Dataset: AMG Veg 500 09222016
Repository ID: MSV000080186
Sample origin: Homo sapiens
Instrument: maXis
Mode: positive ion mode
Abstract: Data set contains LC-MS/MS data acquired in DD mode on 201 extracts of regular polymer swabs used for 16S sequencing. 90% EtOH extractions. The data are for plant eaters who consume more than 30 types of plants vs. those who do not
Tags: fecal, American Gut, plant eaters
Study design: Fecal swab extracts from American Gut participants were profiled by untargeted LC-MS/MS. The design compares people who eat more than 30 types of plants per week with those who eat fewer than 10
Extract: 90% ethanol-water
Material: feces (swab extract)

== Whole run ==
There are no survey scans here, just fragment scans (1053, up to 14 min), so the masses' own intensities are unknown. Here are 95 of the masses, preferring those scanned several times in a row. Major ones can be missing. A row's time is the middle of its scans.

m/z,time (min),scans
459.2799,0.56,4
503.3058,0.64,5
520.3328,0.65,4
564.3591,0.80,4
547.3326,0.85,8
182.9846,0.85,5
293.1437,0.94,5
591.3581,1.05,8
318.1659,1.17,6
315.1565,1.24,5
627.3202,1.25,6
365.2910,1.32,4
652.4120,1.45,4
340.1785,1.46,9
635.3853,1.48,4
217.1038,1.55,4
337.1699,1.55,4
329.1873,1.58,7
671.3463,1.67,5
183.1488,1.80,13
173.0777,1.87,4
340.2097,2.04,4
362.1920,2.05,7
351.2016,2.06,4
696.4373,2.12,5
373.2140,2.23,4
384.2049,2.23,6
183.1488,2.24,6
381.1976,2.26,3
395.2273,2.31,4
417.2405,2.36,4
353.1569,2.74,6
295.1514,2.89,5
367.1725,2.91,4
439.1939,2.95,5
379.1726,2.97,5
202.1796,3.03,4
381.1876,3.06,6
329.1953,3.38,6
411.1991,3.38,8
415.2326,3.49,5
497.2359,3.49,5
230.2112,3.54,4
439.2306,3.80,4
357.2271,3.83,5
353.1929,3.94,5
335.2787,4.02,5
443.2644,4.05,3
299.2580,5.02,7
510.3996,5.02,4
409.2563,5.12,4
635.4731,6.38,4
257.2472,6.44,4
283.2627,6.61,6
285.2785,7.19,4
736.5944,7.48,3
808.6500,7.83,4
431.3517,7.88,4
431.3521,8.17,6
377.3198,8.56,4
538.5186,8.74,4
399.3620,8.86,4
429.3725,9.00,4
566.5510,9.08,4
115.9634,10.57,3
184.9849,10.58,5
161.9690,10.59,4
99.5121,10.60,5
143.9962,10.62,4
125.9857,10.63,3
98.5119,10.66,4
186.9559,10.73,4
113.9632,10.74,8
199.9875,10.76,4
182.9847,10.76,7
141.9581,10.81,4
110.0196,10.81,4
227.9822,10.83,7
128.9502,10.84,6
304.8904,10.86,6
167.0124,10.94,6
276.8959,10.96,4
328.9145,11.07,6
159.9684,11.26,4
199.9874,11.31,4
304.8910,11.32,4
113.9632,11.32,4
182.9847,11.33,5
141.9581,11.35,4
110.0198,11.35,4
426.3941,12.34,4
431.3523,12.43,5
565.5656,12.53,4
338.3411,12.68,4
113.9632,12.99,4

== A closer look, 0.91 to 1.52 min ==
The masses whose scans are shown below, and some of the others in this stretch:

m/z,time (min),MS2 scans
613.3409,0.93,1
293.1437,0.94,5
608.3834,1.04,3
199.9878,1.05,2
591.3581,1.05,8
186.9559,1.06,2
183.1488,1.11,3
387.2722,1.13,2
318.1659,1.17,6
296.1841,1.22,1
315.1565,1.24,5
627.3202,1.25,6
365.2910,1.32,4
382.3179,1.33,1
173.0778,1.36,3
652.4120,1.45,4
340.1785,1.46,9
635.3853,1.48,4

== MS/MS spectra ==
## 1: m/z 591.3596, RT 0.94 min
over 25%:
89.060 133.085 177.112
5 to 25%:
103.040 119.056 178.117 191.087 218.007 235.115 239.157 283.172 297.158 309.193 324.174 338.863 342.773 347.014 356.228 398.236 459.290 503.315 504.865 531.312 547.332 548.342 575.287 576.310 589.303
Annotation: Likely HO-PEG13-OH, OCCOCCOCCOCCOCCOCCOCCOCCOCCOCCOCCOCCOCCO (C26H54O14, [M+H]+). Class: Organooxygen compounds.
Ranked candidates for C26H54O14 [M+H]+:
HO-PEG13-OH, OCCOCCOCCOCCOCCOCCOCCOCCOCCOCCOCCOCCOCCO, p=83%
not listed, p=17%
Annotated peaks:
547.332: C24H51O13+
177.112: C8H17O4+ (piece *CCOCCOCCOCCO)
133.085: C6H13O3+ (piece *CCOCCOCCO)
89.060: C4H9O2+ (piece *CCOCCO)

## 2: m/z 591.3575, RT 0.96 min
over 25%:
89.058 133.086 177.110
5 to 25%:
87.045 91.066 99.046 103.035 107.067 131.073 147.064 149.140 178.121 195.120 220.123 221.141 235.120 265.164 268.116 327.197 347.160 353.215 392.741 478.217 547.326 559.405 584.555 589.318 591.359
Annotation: Likely HO-PEG13-OH, OCCOCCOCCOCCOCCOCCOCCOCCOCCOCCOCCOCCOCCO (C26H54O14, [M+H]+). Class: Organooxygen compounds.
Ranked candidates for C26H54O14 [M+H]+:
HO-PEG13-OH, OCCOCCOCCOCCOCCOCCOCCOCCOCCOCCOCCOCCOCCO, p=83%
not listed, p=17%
Annotated peaks:
591.359: precursor
353.215: C16H33O8+ (piece *CCOCCOCCOCCOCCOCCOCCOCCO)
265.164: C12H25O6+ (piece *CCOCCOCCOCCOCCOCCO)
147.064: C6H11O4+
133.086: C6H13O3+ (piece *CCOCCOCCO)
89.058: C4H9O2+ (piece *CCOCCO)

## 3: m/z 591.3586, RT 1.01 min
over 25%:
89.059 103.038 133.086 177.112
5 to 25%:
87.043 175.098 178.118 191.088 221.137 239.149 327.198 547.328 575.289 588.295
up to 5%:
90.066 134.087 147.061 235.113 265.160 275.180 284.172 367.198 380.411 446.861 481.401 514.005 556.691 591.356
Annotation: Likely HO-PEG13-OH, OCCOCCOCCOCCOCCOCCOCCOCCOCCOCCOCCOCCOCCO (C26H54O14, [M+H]+). Class: Organooxygen compounds.
Ranked candidates for C26H54O14 [M+H]+:
HO-PEG13-OH, OCCOCCOCCOCCOCCOCCOCCOCCOCCOCCOCCOCCOCCO, p=88%
not listed, p=12%
Annotated peaks:
591.356: precursor
547.328: C24H51O13+
221.137: C10H21O5+ (piece *CCOCCOCCOCCOCCO)
177.112: C8H17O4+ (piece *CCOCCOCCOCCO)
133.086: C6H13O3+ (piece *CCOCCOCCO)
103.038: C4H7O3+
89.059: C4H9O2+ (piece *CCOCCO)
87.043: C4H7O2+

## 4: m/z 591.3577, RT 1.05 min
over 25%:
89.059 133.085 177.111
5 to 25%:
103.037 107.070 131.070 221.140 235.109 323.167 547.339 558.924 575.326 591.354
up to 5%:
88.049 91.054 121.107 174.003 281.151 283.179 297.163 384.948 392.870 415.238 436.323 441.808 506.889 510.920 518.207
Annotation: Likely HO-PEG13-OH, OCCOCCOCCOCCOCCOCCOCCOCCOCCOCCOCCOCCOCCO (C26H54O14, [M+H]+). Class: Organooxygen compounds.
Ranked candidates for C26H54O14 [M+H]+:
HO-PEG13-OH, OCCOCCOCCOCCOCCOCCOCCOCCOCCOCCOCCOCCOCCO, p=83%
not listed, p=17%
Annotated peaks:
591.354: precursor
575.326: C25H51O14+
177.111: C8H17O4+ (piece *CCOCCOCCOCCO)
133.085: C6H13O3+ (piece *CCOCCOCCO)
131.070: C6H11O3+
107.070: C4H11O3+ (piece *OCCOCCO)
89.059: C4H9O2+ (piece *CCOCCO)

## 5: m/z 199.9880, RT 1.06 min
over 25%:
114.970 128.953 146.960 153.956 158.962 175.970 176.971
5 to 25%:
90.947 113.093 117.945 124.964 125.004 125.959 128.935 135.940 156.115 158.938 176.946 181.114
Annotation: Likely inorganic or metal-containing ion.

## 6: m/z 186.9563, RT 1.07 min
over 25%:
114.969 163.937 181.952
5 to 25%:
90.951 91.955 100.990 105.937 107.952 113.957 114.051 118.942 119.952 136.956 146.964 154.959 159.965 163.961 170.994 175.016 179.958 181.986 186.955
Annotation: Likely inorganic or metal-containing ion.

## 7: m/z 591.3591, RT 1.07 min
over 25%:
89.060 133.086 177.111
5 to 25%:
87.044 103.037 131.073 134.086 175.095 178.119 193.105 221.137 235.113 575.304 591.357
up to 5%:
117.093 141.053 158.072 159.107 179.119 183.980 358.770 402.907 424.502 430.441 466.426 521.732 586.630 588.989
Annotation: Likely HO-PEG13-OH, OCCOCCOCCOCCOCCOCCOCCOCCOCCOCCOCCOCCOCCO (C26H54O14, [M+H]+). Class: Organooxygen compounds.
Ranked candidates for C26H54O14 [M+H]+:
HO-PEG13-OH, OCCOCCOCCOCCOCCOCCOCCOCCOCCOCCOCCOCCOCCO, p=88%
not listed, p=12%
Annotated peaks:
591.357: precursor
221.137: C10H21O5+ (piece *CCOCCOCCOCCOCCO)
177.111: C8H17O4+ (piece *CCOCCOCCOCCO)
175.095: C8H15O4+
133.086: C6H13O3+ (piece *CCOCCOCCO)
89.060: C4H9O2+ (piece *CCOCCO)
87.044: C4H7O2+

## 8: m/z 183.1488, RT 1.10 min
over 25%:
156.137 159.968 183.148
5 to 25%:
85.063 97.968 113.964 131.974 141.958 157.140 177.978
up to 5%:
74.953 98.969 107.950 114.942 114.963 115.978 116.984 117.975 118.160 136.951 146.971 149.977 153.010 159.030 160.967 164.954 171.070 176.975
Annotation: Ion C10H19N2O+, likely [M+H]+ of C10H18N2O; structure open.

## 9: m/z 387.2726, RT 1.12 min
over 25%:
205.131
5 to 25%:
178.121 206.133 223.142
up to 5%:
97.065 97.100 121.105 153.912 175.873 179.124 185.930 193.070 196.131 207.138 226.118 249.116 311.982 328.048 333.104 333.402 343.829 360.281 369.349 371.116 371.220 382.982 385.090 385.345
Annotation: Elutes with scan 8, and the two masses fit one molecule, C10H18N2O, as [M+H]+ there and [2M+Na]+ here. That would make the ion C20H36N4NaO2+.
Annotated peaks:
205.131: C10H18N2NaO+
178.121: C11H16NO+

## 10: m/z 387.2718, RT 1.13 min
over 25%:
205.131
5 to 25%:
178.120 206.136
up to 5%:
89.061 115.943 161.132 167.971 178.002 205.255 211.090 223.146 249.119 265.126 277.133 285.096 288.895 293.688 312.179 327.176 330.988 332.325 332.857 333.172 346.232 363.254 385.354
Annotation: Elutes with scan 8, and together they fit one molecule, C10H18N2O, as [M+H]+ there and [2M+Na]+ here. So this ion is probably C20H36N4NaO2+.
Annotated peaks:
205.131: C10H18N2NaO+
178.120: C9H17NNaO+

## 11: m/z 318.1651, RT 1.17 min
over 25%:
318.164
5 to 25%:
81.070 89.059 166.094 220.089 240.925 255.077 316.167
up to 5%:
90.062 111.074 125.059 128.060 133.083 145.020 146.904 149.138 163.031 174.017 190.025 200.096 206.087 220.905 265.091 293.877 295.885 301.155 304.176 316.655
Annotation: Low-mass fragments fit 125.059 C7H9O2+, 89.059 C4H9O2+, 81.070 C6H9+. Often a marker: 89.059 (polyethylene glycol unit); isomers are possible.

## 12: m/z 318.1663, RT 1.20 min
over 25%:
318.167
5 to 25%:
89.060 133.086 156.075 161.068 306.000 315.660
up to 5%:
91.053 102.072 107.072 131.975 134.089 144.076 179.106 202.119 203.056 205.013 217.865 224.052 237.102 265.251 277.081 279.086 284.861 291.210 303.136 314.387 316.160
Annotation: Low-mass fragments fit 144.076 C5H10N3O2+, 133.086 C6H13O3+, 89.060 C4H9O2+. Often a marker: 133.086 (polyethylene glycol unit), 89.060 (polyethylene glycol unit); isomers are possible.

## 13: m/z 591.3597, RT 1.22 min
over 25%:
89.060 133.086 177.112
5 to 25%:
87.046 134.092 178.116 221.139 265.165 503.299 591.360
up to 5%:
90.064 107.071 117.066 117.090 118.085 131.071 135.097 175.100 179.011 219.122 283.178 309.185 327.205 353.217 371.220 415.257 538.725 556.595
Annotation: Likely HO-PEG13-OH, OCCOCCOCCOCCOCCOCCOCCOCCOCCOCCOCCOCCOCCO (C26H54O14, [M+H]+). Class: Organooxygen compounds. This scan alone may not settle the call.
Ranked candidates for C26H54O14 [M+H]+:
HO-PEG13-OH, OCCOCCOCCOCCOCCOCCOCCOCCOCCOCCOCCOCCOCCO, p=77%
not listed, p=23%
Annotated peaks:
591.360: precursor
177.112: C8H17O4+ (piece *CCOCCOCCOCCO)
133.086: C6H13O3+ (piece *CCOCCOCCO)
89.060: C4H9O2+ (piece *CCOCCO)

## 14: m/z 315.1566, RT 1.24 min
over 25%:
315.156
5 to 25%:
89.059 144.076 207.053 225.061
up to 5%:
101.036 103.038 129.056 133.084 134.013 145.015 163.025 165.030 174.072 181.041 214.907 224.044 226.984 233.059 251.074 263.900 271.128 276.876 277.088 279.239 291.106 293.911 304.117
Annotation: Tentative composition C17H24NaO4+.

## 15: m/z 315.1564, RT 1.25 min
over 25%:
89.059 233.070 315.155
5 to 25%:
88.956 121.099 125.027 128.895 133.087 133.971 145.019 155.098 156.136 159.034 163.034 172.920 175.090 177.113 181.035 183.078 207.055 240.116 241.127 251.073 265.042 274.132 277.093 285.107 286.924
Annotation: Low-mass fragments fit 89.059 C4H9O2+. Often a marker: 89.059 (polyethylene glycol unit); isomers are possible.

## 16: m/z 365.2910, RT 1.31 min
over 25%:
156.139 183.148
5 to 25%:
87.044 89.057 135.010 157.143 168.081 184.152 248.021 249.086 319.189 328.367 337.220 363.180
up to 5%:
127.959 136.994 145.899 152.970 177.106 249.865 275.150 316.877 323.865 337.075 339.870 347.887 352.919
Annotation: Tentative composition C20H37N4O2+. This ion alone may not settle the call.
Annotated peaks:
183.148: C10H19N2O+
156.139: C9H18NO+
87.044: C4H7O2+

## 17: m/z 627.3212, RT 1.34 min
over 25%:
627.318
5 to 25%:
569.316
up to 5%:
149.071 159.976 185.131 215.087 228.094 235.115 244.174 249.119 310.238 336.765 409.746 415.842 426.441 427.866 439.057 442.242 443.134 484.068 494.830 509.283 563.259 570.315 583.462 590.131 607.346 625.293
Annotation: Not annotated.

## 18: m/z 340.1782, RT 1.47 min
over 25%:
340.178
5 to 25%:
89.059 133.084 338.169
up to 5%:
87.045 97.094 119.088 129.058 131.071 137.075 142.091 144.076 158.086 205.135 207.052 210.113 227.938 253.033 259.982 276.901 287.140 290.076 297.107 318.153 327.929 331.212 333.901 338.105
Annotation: Low-mass fragments fit 144.076 C5H10N3O2+, 89.059 C4H9O2+. Often a marker: 89.059 (polyethylene glycol unit); isomers are possible.

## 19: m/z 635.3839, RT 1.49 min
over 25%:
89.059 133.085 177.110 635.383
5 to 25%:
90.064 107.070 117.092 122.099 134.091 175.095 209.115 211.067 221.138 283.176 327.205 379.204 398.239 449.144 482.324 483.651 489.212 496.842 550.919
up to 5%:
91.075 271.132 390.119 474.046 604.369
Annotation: Likely HO-PEG14-OH, OCCOCCOCCOCCOCCOCCOCCOCCOCCOCCOCCOCCOCCOCCO (C28H58O15, [M+H]+). Class: Organooxygen compounds. This scan alone may not settle the call.
Ranked candidates for C28H58O15 [M+H]+:
HO-PEG14-OH, OCCOCCOCCOCCOCCOCCOCCOCCOCCOCCOCCOCCOCCOCCO, p=79%
not listed, p=21%
Annotated peaks:
635.383: precursor
271.132: C17H19O3+
221.138: C10H21O5+ (piece *CCOCCOCCOCCOCCO)
133.085: C6H13O3+ (piece *CCOCCOCCO)
107.070: C4H11O3+ (piece *OCCOCCO)
91.075: C4H11O2+ (piece *CCOCCO)
89.059: C4H9O2+ (piece *CCOCCO)

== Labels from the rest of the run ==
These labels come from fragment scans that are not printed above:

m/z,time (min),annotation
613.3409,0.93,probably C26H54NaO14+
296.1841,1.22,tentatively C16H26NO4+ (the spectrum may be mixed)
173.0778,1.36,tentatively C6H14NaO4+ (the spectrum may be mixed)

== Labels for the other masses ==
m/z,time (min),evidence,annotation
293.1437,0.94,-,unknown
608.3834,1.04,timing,"probably [M+NH4]+ of the molecule that gives 591.3581 (likely HO-PEG13-OH), usually a lab contaminant"
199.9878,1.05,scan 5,probably an inorganic or metal-containing ion
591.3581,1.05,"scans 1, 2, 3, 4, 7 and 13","likely HO-PEG13-OH, C26H54O14 [M+H]+, usually a lab contaminant"
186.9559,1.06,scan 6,probably an inorganic or metal-containing ion
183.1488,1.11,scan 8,probably C10H18N2O [M+H]+
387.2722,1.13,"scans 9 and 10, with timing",probably [2M+Na]+ of the molecule that gives 183.1488 (C10H18N2O)
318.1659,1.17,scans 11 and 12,unknown
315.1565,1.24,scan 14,tentatively C17H24NaO4+
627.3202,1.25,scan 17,unknown
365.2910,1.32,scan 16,tentatively C20H37N4O2+
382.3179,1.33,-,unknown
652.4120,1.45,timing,"probably [M+NH4]+ of the molecule that gives 635.3853 (likely HO-PEG14-OH), usually a lab contaminant"
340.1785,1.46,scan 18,unknown
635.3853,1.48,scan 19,"likely HO-PEG14-OH, C28H58O15 [M+H]+, usually a lab contaminant"

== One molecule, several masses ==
- At 1.05 min, 2 masses probably come from one molecule, likely HO-PEG13-OH (C26H54O14), usually a lab contaminant: 591.3581 [M+H]+ and 608.3834 [M+NH4]+.
- At 1.11 min, 2 masses probably come from one molecule, C10H18N2O: 183.1488 [M+H]+ and 387.2722 [2M+Na]+.
- At 1.48 min, 2 masses probably come from one molecule, likely HO-PEG14-OH (C28H58O15), usually a lab contaminant: 635.3853 [M+H]+ and 652.4120 [M+NH4]+.